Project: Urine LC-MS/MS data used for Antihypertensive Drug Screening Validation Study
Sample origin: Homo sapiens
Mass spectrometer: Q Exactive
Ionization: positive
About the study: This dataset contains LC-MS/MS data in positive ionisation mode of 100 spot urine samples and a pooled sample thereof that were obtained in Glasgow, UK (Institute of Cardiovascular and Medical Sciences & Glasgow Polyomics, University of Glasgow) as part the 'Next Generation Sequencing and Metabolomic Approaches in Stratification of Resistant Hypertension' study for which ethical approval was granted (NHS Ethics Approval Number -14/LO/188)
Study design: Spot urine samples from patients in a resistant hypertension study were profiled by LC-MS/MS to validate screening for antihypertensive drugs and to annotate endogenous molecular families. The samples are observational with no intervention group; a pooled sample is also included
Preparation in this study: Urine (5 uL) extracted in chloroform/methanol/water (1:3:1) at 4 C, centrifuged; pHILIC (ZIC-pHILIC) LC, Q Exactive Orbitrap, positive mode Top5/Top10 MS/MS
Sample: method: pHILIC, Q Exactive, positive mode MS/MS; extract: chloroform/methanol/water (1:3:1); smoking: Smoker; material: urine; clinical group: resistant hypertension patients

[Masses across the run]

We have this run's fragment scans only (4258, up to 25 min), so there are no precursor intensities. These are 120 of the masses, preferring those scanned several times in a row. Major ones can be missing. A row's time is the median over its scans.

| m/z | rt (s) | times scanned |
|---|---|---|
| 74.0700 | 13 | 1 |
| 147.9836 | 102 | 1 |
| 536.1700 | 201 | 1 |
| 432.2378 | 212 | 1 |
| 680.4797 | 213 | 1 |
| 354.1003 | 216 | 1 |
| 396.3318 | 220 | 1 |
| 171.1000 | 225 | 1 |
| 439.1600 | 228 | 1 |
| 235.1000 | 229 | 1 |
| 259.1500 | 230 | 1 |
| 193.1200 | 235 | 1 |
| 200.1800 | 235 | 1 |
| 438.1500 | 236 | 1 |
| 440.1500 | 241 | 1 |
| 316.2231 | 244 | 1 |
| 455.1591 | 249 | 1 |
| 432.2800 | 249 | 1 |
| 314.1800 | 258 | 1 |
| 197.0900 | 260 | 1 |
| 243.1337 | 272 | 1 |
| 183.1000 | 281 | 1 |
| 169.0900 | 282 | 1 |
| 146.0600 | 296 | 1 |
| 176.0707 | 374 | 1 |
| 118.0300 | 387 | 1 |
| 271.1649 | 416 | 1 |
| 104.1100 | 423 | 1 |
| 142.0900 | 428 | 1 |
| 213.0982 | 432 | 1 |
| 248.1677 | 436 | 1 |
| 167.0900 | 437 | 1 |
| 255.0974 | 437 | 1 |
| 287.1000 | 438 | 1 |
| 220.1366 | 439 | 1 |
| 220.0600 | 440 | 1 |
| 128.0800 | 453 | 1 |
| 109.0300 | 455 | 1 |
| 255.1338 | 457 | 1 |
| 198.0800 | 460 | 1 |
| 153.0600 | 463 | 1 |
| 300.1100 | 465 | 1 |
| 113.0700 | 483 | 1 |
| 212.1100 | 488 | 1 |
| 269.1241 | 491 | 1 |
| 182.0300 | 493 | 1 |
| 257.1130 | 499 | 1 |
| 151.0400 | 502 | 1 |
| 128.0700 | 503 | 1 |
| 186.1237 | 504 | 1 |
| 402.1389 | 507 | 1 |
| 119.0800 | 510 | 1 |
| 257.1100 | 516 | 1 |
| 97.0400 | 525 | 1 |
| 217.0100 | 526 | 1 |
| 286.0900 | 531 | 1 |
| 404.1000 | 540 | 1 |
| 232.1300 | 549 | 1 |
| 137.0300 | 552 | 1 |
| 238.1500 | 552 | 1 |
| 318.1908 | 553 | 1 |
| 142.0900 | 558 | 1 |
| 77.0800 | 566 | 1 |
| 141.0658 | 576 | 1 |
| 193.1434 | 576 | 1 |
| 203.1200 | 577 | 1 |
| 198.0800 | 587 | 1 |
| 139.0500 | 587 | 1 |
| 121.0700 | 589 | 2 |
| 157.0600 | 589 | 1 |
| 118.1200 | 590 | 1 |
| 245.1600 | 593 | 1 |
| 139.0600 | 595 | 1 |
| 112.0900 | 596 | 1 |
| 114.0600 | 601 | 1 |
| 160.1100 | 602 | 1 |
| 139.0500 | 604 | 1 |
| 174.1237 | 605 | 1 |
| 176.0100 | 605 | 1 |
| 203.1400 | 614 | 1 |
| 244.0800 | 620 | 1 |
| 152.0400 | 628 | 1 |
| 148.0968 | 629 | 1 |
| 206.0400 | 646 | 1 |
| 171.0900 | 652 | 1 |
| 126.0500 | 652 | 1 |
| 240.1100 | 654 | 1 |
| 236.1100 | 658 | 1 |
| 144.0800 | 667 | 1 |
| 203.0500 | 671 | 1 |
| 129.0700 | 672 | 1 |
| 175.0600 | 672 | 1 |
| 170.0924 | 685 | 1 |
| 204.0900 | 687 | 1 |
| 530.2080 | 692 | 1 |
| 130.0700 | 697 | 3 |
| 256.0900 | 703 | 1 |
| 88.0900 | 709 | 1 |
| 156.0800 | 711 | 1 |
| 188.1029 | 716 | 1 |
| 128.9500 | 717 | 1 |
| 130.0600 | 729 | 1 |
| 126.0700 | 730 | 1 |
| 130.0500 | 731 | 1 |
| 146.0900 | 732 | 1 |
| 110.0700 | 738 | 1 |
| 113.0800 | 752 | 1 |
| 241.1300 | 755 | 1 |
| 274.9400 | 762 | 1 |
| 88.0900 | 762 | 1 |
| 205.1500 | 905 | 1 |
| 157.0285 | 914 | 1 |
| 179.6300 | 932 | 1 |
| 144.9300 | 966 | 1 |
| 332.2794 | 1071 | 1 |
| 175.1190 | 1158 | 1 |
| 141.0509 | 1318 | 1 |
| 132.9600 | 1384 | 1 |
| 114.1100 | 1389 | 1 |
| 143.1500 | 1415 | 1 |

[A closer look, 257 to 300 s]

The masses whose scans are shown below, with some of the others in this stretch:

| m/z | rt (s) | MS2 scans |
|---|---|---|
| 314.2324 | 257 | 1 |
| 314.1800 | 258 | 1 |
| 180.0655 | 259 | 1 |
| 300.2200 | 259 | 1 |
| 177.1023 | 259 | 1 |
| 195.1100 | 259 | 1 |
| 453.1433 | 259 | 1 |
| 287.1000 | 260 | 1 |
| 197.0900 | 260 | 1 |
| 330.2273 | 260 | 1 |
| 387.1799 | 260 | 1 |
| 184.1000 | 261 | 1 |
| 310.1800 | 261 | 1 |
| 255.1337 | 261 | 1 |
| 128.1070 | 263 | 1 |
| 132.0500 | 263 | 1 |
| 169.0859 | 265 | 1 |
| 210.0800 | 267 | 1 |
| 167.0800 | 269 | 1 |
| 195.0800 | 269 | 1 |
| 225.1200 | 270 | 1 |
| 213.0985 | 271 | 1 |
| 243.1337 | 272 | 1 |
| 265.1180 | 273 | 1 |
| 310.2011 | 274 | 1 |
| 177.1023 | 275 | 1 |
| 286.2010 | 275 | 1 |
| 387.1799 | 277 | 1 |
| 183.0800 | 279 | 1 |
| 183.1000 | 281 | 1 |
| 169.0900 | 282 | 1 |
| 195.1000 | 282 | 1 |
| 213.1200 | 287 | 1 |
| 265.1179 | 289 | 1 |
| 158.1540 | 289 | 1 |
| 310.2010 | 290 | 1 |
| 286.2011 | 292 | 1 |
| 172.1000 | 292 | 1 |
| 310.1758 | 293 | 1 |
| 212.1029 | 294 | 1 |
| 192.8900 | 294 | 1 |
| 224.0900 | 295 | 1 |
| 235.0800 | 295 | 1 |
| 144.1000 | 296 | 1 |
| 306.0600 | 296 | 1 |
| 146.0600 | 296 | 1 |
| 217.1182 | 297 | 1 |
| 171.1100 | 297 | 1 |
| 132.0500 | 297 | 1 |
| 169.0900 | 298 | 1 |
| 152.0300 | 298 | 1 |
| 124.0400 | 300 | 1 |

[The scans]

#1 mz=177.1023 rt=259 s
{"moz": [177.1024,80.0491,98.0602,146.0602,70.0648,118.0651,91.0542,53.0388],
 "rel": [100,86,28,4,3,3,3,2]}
Level 2: cotinine | C10H12N2O | [M+H]+ | C1(=O)CCC(c2cccnc2)N1C A positional isomer or stereoisomer could give the same spectrum.
Assigned peaks:
177.1024: precursor
146.0602: C9H8NO+ (CH5N lost)
118.0651: C8H8N+ (C2H5NO lost)
98.0602: C5H8NO+ (C5H5N lost)
91.0542: C7H7+ (C3H6N2O lost)
80.0491: C5H6N+ (C5H7NO lost)
70.0648: C4H8N+ pyrrolinium (proline/pyrrolidine immonium)
53.0388: C4H5+

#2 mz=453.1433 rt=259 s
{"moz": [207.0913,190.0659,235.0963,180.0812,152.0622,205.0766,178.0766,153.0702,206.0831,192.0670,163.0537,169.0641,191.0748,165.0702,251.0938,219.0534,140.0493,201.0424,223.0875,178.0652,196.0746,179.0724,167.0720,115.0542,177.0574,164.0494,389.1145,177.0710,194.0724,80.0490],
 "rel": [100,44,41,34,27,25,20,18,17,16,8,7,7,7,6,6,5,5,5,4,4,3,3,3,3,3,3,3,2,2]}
Fragments with one fitting formula: 165.0702 C13H9+, 153.0702 C12H9+.

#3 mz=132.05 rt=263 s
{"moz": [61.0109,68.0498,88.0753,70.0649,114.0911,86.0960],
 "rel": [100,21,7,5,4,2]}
Fragments with one fitting formula: 68.0498 C4H6N+.

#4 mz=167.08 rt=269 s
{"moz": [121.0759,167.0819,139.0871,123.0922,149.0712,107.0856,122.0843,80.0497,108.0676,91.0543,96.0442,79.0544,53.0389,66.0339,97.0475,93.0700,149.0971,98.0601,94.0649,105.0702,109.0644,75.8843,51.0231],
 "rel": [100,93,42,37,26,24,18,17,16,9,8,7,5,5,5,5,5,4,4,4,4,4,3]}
Fragments with one fitting formula: 139.0871 C7H11N2O+, 123.0922 C7H11N2+, 121.0759 C7H9N2+, 96.0442 C5H6NO+, 91.0543 C7H7+, 80.0497 C5H6N+, 79.0544 C6H7+, 53.0389 C4H5+.

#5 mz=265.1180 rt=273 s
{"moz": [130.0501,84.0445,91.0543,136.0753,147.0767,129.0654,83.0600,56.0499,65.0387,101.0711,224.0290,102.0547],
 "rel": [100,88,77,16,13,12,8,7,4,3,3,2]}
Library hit: Phenylacetylglutamine; C13H16N2O4; [M+H]+; NC(=O)CCC(NC(=O)Cc1ccccc1)C(=O)O.
Assigned peaks:
147.0767: C5H11N2O3+
136.0753: C8H10NO+
130.0501: C5H8NO3+
129.0654: C5H9N2O2+
102.0547: C4H8NO2+
101.0711: C4H9N2O+
91.0543: C7H7+ benzyl/tropylium
84.0445: C4H6NO+
83.0600: C4H7N2+
65.0387: C5H5+
56.0499: C3H6N+

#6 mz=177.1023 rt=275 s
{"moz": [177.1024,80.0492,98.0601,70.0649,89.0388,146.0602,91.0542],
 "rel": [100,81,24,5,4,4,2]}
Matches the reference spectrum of cotinine. Formula C10H12N2O, ion [M+H]+, structure c1ccncc1C1CCC(=O)N1C. No standard was run, so an isomer is possible.
Assigned peaks:
177.1024: precursor
146.0602: C9H8NO+ (CH5N lost)
98.0601: C5H8NO+ (C5H5N lost)
91.0542: C7H7+ (C3H6N2O lost)
80.0492: C5H6N+ (C5H7NO lost)
70.0649: C4H8N+ pyrrolinium (proline/pyrrolidine immonium)

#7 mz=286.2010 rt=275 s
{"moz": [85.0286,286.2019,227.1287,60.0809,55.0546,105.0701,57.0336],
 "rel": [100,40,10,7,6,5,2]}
Lipid CAR 8:1 (C15H27NO4, [M+H]+), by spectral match.
Assigned peaks:
286.2019: precursor
227.1287: C12H19O4+ (C3H9N lost)
85.0286: C4H5O2+
60.0809: C3H10N+
55.0546: C4H7+

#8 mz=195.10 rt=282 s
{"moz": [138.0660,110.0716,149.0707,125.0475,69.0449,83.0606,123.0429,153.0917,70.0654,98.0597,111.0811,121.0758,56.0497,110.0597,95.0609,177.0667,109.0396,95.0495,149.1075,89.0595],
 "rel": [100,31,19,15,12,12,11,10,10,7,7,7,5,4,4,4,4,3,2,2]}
Fragments with one fitting formula: 138.0660 C6H8N3O+, 121.0758 C7H9N2+, 110.0716 C5H8N3+, 70.0654 C4H8N+, 56.0497 C3H6N+. Often a marker: 110.0716 (histidine immonium); isomers are possible.

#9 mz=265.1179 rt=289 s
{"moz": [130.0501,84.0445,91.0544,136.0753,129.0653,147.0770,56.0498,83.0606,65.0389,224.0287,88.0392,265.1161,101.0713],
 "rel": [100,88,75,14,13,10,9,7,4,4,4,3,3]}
[M+H]+, C13H16N2O4, NC(=O)CCC(NC(=O)Cc1ccccc1)C(=O)O, Phenylacetylglutamine [level 2] Isomers are not excluded.
Assigned peaks:
265.1161: precursor
147.0770: C5H11N2O3+
136.0753: C8H10NO+
130.0501: C5H8NO3+
129.0653: C5H9N2O2+
101.0713: C4H9N2O+
91.0544: C7H7+ benzyl/tropylium
84.0445: C4H6NO+
83.0606: C4H7N2+
56.0498: C3H6N+

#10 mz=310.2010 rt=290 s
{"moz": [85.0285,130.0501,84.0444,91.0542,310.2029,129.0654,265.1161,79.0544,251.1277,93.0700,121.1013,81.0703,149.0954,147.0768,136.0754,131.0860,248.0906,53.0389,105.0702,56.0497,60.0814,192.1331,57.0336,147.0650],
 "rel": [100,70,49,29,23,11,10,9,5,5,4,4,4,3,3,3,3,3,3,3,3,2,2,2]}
Lipid: CAR 10:3 (C17H27NO4, [M+H]+). Double-bond position and branching are not determined.
Assigned peaks:
310.2029: precursor
251.1277: C14H19O4+ (C3H9N lost)
130.0501: C5H8NO3+
121.1013: C9H13+
93.0700: C7H9+
91.0542: C7H7+
85.0285: C4H5O2+
84.0444: C4H6NO+
79.0544: C6H7+

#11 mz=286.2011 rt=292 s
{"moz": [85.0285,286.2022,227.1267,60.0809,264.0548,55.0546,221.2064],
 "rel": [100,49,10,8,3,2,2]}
[M+H]+ of CAR 8:1, C15H27NO4 (rule-based lipid annotation).
Assigned peaks:
286.2022: precursor
85.0285: C4H5O2+
60.0809: C3H10N+

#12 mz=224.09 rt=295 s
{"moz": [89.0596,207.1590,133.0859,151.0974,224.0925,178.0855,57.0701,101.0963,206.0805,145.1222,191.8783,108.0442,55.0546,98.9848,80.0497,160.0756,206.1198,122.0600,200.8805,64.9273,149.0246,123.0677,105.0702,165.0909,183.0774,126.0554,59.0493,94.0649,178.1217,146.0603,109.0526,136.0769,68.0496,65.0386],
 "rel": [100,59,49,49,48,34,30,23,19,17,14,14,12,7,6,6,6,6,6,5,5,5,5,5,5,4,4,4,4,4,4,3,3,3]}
Fragments with one fitting formula: 133.0859 C6H13O3+, 122.0600 C7H8NO+, 108.0442 C6H6NO+, 101.0963 C6H13O+, 89.0596 C4H9O2+, 80.0497 C5H6N+, 57.0701 C4H9+, 55.0546 C4H7+. Often a marker: 133.0859 (polyethylene glycol unit), 89.0596 (polyethylene glycol unit); isomers are possible.

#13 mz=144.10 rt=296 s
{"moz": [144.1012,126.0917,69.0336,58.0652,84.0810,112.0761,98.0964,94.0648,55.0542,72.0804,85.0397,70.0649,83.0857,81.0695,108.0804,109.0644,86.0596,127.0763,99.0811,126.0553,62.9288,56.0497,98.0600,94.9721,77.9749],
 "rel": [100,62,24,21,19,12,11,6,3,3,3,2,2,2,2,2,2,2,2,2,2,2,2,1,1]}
Fragments with one fitting formula: 98.0964 C6H12N+, 69.0336 C4H5O+, 58.0652 C3H8N+.

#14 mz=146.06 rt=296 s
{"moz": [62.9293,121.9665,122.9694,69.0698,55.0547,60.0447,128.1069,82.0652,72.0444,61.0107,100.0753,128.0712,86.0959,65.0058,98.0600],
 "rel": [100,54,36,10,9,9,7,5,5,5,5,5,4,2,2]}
Fragments with one fitting formula: 82.0652 C5H8N+, 69.0698 C5H9+, 55.0547 C4H7+.

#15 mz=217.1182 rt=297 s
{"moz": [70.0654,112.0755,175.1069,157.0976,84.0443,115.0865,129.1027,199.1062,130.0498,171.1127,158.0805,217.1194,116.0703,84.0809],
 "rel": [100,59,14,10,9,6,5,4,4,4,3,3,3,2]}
2,5-Bis(acetylamino)pentanoic acid, C9H16N2O4, [M+H]+, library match (level 2). SMILES CC(=O)NCCCC(NC(C)=O)C(=O)O.
Assigned peaks:
217.1194: precursor
175.1069: C7H15N2O3+ (C2H2O lost)
171.1127: C8H15N2O2+ (CH2O2 lost)
158.0805: C7H12NO3+ (C2H5NO lost)
157.0976: C7H13N2O2+ (C2H4O2 lost)
129.1027: C6H13N2O+ (C3H4O3 lost)
116.0703: C5H10NO2+
115.0865: C5H11N2O+
112.0755: C6H10NO+
84.0809: C5H10N+
70.0654: C4H8N+

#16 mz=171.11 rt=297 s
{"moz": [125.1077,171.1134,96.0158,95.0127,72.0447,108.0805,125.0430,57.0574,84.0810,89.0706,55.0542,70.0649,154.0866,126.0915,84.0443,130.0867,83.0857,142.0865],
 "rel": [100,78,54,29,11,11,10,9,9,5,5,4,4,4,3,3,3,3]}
Fragments with one fitting formula: 89.0706 C3H9N2O+.

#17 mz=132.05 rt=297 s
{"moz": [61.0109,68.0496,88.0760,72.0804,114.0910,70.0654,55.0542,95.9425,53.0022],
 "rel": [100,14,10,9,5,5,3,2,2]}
Unknown.

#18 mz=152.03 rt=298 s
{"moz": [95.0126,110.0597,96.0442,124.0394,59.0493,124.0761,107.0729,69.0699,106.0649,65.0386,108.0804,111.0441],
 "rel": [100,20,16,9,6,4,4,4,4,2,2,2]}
Fragments with one fitting formula: 96.0442 C5H6NO+, 59.0493 C3H7O+.

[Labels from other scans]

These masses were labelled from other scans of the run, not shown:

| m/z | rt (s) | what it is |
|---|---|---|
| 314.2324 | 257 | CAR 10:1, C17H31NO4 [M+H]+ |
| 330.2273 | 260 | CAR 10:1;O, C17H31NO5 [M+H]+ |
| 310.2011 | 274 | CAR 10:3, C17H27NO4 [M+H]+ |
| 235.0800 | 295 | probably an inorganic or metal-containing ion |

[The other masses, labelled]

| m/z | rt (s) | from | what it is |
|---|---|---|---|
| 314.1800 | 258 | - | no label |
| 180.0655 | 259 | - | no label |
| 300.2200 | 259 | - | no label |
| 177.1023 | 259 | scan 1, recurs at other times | putatively cotinine, C10H12N2O [M+H]+ (perhaps background, or a peak's tail) |
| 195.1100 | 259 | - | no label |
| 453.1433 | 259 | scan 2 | no label |
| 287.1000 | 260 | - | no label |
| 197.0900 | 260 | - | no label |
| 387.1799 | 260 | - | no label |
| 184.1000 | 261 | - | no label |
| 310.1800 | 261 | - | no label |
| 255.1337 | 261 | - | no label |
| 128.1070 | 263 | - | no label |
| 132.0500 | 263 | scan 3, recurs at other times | no label (perhaps background, or a peak's tail) |
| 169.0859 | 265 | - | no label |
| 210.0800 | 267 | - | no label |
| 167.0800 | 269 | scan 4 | no label |
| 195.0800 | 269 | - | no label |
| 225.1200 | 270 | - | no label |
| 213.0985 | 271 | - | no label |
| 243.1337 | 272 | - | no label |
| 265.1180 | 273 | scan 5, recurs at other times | putatively Phenylacetylglutamine, C13H16N2O4 [M+H]+ (perhaps background, or a peak's tail) |
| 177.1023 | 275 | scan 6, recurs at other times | putatively cotinine, C10H12N2O [M+H]+ (perhaps background, or a peak's tail) |
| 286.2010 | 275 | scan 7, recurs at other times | putatively CAR 8:1, C15H27NO4 [M+H]+ (perhaps background, or a peak's tail) |
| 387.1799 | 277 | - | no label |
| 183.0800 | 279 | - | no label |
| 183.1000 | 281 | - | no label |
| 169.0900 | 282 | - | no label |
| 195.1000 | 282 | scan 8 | no label |
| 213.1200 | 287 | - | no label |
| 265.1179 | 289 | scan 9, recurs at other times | putatively Phenylacetylglutamine, C13H16N2O4 [M+H]+ (perhaps background, or a peak's tail) |
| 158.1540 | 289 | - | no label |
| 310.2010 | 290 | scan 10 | CAR 10:3, C17H27NO4 [M+H]+ |
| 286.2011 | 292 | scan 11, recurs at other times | CAR 8:1, C15H27NO4 [M+H]+ (perhaps background, or a peak's tail) |
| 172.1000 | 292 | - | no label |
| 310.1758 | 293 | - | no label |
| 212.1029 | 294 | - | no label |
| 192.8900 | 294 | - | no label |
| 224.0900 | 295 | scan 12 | no label |
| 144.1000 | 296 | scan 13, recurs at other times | no label (perhaps background, or a peak's tail) |
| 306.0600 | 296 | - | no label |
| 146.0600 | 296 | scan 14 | no label |
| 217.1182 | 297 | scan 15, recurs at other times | putatively 2,5-Bis(acetylamino)pentanoic acid, C9H16N2O4 [M+H]+ (perhaps background, or a peak's tail) |
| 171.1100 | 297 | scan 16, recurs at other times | no label (perhaps background, or a peak's tail) |
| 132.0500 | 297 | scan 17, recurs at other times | no label (perhaps background, or a peak's tail) |
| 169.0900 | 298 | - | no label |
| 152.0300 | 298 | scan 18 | no label |
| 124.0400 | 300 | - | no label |